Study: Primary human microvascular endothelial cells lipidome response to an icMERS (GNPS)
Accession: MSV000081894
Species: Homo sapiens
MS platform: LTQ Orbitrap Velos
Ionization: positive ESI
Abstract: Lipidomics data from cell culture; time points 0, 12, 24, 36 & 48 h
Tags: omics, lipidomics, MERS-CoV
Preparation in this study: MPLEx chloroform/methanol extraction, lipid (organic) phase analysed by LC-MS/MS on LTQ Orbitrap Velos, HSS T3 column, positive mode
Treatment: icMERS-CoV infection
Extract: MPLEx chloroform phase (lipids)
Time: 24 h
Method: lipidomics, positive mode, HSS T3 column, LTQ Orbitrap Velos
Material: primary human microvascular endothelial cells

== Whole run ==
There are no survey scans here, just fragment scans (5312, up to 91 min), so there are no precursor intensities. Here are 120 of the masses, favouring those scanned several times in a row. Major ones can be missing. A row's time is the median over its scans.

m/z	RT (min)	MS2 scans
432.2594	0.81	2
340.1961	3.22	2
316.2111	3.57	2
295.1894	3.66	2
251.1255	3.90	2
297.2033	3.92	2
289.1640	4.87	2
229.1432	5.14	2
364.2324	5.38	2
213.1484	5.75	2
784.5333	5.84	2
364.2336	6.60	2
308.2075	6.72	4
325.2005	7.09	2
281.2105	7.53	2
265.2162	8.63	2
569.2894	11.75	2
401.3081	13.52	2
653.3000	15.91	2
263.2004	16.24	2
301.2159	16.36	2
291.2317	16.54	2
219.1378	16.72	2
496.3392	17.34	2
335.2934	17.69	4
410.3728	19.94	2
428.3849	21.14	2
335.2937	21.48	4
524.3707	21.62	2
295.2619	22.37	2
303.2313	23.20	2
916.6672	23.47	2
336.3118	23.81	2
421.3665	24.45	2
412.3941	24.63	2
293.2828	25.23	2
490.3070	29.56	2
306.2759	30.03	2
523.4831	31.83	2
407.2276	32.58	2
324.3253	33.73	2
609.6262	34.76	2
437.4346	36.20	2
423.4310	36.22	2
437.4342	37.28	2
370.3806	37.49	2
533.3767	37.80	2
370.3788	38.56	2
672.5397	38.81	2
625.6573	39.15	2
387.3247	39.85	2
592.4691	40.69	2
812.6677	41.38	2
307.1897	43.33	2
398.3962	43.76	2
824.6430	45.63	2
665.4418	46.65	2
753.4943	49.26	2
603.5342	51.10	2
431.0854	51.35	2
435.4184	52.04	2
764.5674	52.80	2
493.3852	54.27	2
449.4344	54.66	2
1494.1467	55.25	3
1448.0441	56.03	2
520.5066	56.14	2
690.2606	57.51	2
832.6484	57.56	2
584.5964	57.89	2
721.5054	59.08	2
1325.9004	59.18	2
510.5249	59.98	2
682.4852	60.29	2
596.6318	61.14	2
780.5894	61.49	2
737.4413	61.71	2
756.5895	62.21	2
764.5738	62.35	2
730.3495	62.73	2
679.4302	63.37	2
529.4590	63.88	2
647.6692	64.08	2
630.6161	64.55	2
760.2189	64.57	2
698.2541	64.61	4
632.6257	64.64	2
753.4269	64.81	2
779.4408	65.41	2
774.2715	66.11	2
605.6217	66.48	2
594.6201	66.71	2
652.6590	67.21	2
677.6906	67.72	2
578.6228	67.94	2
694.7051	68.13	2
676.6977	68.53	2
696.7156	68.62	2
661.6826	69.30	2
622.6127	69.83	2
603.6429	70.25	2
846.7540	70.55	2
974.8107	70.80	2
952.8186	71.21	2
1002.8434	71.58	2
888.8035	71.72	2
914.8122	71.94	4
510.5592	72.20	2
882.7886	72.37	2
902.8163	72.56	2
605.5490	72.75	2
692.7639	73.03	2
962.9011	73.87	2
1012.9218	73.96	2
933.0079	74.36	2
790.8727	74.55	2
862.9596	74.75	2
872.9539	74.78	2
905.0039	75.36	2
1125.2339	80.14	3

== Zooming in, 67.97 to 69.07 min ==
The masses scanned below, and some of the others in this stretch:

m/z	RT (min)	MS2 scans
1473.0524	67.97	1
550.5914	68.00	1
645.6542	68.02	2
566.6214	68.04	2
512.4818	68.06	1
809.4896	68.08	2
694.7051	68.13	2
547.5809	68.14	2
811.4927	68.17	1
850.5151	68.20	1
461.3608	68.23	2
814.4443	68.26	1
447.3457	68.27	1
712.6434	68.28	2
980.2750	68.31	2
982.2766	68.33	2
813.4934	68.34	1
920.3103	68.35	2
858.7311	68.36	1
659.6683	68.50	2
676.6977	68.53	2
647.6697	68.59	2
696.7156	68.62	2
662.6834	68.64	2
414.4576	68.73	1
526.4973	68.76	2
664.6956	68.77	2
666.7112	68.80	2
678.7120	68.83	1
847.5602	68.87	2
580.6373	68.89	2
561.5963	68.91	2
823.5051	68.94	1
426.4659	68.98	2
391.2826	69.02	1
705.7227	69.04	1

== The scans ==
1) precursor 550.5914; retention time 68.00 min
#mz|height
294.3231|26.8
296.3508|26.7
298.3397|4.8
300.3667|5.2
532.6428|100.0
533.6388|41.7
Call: Tentative composition C37H76NO+.

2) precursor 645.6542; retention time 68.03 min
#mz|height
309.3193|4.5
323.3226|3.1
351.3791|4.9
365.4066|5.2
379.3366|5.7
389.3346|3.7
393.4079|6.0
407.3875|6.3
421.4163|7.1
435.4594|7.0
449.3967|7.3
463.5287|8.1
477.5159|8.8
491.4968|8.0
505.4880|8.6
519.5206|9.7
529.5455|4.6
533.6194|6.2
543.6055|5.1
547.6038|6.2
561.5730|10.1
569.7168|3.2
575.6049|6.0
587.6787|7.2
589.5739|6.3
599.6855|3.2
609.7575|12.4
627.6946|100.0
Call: Tentative composition C44H85O2+. A better scan would help confirm this. Some main peaks are unassigned, so the spectrum may be mixed.

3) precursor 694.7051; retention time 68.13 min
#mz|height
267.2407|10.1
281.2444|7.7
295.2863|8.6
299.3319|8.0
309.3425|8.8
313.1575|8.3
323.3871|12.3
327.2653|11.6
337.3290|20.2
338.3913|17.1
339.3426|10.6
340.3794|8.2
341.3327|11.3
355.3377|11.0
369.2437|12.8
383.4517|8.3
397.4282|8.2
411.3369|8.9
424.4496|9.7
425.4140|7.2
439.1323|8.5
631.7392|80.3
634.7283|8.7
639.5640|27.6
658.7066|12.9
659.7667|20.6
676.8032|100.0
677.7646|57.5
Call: Tentative composition C45H92NO3+. A better scan would help confirm this. Some main peaks are unassigned, so the spectrum may be mixed.

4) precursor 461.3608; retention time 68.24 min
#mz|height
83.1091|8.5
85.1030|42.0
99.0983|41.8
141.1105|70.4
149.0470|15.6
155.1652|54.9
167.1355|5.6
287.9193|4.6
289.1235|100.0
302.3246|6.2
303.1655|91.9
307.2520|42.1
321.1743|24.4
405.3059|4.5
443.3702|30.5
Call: Ion formula C29H49O4+; adduct and structure open. A better scan would help confirm this. Some main peaks are unassigned, so the spectrum may be mixed.

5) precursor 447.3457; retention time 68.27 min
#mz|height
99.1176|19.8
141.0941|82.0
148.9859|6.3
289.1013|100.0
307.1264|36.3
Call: Tentative composition C28H47O4+. A better scan would help confirm this. Some main peaks are unassigned, so the spectrum may be mixed.

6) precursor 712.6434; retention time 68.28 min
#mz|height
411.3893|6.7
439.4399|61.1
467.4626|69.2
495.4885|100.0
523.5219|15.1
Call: Ion formula C43H86NO6+; adduct and structure open. A better scan would help confirm this.

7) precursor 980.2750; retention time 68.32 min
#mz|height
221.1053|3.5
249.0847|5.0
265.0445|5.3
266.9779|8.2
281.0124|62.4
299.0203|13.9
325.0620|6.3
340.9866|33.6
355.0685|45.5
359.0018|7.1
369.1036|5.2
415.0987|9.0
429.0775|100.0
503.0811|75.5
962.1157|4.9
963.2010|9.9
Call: Likely siloxane background ion. A better scan would help confirm this.

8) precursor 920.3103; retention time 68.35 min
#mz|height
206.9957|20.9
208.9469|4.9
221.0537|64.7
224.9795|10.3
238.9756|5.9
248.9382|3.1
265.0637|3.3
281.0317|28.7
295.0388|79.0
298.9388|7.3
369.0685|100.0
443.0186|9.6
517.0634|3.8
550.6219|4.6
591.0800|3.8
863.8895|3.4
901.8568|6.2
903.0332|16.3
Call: Likely siloxane background ion. A better scan would help confirm this.

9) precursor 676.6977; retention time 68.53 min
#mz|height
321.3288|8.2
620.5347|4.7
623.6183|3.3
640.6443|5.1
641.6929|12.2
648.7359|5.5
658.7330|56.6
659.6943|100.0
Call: Likely inorganic or metal-containing ion.

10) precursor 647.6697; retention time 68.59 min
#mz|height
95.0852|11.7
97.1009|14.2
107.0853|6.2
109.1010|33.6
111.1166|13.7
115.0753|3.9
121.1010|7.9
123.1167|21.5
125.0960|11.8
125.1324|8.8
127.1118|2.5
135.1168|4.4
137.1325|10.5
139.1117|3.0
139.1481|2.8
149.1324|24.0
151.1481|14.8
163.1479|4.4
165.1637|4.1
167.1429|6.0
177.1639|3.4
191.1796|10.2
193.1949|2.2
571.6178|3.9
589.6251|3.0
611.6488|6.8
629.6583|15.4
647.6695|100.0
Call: Likely formula C44H86O2 ([M+H]+, ion C44H87O2+).
Annotated peaks:
- 647.6695: C44H87O2+ (precursor)
- 629.6583: C44H85O+ (H2O lost)
- 611.6488: C44H83+ (2 H2O lost)
- 589.6251: C41H81O+ (C3H6O lost)
- 571.6178: C41H79+ (C3H8O2 lost)
- 193.1949: C14H25+
- 191.1796: C14H23+
- 177.1639: C13H21+
- 167.1429: C11H19O+
- 165.1637: C12H21+
- 163.1479: C12H19+
- 151.1481: C11H19+
- 149.1324: C11H17+
- 139.1481: C10H19+
- 139.1117: C9H15O+
- 137.1325: C10H17+
- 135.1168: C10H15+
- 127.1118: C8H15O+
- 125.1324: C9H17+
- 125.0960: C8H13O+
- 123.1167: C9H15+
- 121.1010: C9H13+
- 115.0753: C6H11O2+
- 111.1166: C8H15+
- 109.1010: C8H13+
- 107.0853: C8H11+
- 97.1009: C7H13+
- 95.0852: C7H11+

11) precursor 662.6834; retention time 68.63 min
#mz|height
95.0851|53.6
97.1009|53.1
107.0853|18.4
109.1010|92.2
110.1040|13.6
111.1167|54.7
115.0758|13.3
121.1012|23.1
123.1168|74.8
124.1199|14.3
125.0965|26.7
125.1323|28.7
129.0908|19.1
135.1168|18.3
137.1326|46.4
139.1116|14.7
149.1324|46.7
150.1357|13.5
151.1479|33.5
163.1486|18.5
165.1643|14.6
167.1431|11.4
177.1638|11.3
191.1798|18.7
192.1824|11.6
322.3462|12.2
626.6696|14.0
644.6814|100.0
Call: By mass alone: 167.1431 C11H19O+, 165.1643 C12H21+, 163.1486 C12H19+, 151.1479 C11H19+, 149.1324 C11H17+, 139.1116 C9H15O+, 137.1326 C10H17+, 135.1168 C10H15+, 129.0908 C7H13O2+, 125.1323 C9H17+, 125.0965 C8H13O+, 123.1168 C9H15+, 121.1012 C9H13+, 115.0758 C6H11O2+, 111.1167 C8H15+, 109.1010 C8H13+, 107.0853 C8H11+, 97.1009 C7H13+, 95.0851 C7H11+. No confident formula. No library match.

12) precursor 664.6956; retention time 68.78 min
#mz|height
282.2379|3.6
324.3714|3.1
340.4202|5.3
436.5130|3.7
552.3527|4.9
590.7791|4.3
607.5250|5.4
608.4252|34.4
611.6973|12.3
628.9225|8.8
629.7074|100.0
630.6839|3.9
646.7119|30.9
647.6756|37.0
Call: Tentative composition C44H90NO2+. Some main peaks are unassigned, so the spectrum may be mixed.

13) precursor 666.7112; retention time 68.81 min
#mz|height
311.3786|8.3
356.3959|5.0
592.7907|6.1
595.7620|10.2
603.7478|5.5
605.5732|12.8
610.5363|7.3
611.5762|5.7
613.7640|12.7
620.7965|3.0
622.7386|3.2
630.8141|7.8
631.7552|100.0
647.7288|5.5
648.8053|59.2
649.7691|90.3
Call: Tentative composition C44H92NO2+. Some main peaks are unassigned, so the spectrum may be mixed.

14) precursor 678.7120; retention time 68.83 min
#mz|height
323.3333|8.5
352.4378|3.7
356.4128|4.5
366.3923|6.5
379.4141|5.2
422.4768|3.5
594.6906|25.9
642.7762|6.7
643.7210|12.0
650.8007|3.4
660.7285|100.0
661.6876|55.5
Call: Tentative composition C45H92NO2+. A better scan would help confirm this.

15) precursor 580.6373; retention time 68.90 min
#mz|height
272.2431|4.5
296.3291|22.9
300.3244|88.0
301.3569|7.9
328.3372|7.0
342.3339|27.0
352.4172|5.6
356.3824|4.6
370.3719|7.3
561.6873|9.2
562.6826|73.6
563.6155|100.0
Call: Tentative composition C39H82NO+.

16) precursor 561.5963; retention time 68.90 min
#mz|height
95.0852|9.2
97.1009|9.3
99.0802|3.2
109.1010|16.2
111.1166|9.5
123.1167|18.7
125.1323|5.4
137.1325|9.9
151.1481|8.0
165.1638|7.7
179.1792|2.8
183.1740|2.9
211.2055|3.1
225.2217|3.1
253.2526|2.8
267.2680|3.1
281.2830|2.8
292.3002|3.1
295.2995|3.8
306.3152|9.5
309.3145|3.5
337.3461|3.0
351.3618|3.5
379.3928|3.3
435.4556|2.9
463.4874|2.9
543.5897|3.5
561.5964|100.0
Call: Tentative composition C39H77O+.
Annotated peaks:
- 561.5964: C39H77O+ (precursor)
- 463.4874: C32H63O+ (C7H14 lost)
- 435.4556: C30H59O+
- 379.3928: C26H51O+
- 351.3618: C24H47O+
- 337.3461: C23H45O+
- 309.3145: C21H41O+
- 295.2995: C20H39O+
- 281.2830: C19H37O+
- 267.2680: C18H35O+
- 253.2526: C17H33O+
- 225.2217: C15H29O+
- 211.2055: C14H27O+
- 183.1740: C12H23O+
- 179.1792: C13H23+
- 165.1638: C12H21+
- 151.1481: C11H19+
- 137.1325: C10H17+
- 125.1323: C9H17+
- 123.1167: C9H15+
- 111.1166: C8H15+
- 109.1010: C8H13+
- 99.0802: C6H11O+
- 97.1009: C7H13+
- 95.0852: C7H11+
Chance of each structure for C39H76O [M+H]+:
- nonatriacont-30-en-2-one, CCCCCCCCC=CCCCCCCCCCCCCCCCCCCCCCCCCCCCC(C)=O 35%
- something else 65%

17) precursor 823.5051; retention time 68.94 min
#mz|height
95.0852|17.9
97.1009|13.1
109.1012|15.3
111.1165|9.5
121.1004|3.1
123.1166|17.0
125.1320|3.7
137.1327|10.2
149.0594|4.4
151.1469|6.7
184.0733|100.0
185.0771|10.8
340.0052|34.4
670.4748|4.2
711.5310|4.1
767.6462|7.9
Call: By mass alone: 137.1327 C10H17+, 123.1166 C9H15+, 111.1165 C8H15+, 109.1012 C8H13+, 97.1009 C7H13+, 95.0852 C7H11+. No confident formula. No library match.

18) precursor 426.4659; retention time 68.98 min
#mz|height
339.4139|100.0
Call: Ion formula C28H60NO+; adduct and structure open. A better scan would help confirm this. Some main peaks are unassigned, so the spectrum may be mixed.

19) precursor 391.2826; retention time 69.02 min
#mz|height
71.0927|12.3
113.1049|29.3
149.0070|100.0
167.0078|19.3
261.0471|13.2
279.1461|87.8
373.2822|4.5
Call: Tentative composition C22H40NaO4+. A better scan would help confirm this. Some main peaks are unassigned, so the spectrum may be mixed.

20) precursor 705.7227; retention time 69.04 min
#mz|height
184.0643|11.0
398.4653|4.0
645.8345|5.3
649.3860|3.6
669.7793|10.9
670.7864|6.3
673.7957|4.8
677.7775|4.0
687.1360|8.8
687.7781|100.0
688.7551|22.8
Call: Tentative composition C46H93N2O2+. A better scan would help confirm this. Some main peaks are unassigned, so the spectrum may be mixed.

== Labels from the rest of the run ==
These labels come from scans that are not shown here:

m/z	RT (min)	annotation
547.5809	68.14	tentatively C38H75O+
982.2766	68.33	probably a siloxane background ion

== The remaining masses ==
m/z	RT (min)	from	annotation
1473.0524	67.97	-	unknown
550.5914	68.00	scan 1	tentatively C37H76NO+
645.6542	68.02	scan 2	tentatively C44H85O2+ (the spectrum may be mixed)
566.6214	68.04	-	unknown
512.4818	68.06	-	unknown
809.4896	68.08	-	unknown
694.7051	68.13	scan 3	tentatively C45H92NO3+ (the spectrum may be mixed)
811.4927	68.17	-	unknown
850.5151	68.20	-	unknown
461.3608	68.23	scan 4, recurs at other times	probably C29H49O4+ (the spectrum may be mixed) (perhaps background, or a peak's tail)
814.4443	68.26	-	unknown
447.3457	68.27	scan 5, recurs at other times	tentatively C28H47O4+ (the spectrum may be mixed) (perhaps background, or a peak's tail)
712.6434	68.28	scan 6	probably C43H86NO6+
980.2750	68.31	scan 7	probably a siloxane background ion
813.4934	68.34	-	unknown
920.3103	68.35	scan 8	probably a siloxane background ion
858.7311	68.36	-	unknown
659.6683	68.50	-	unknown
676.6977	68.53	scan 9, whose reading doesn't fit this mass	unknown
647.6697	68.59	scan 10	probably C44H86O2 [M+H]+
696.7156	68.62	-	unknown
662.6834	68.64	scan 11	unknown
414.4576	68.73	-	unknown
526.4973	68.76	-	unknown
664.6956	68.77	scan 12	tentatively C44H90NO2+ (the spectrum may be mixed)
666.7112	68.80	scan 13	tentatively C44H92NO2+ (the spectrum may be mixed)
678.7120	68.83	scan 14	tentatively C45H92NO2+
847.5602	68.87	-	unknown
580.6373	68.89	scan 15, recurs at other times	tentatively C39H82NO+ (perhaps background, or a peak's tail)
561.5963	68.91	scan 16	tentatively C39H77O+
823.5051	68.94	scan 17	unknown
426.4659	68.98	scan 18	probably C28H60NO+ (the spectrum may be mixed)
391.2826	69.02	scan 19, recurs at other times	tentatively C22H40NaO4+ (the spectrum may be mixed) (perhaps background, or a peak's tail)
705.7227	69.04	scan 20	tentatively C46H93N2O2+ (the spectrum may be mixed)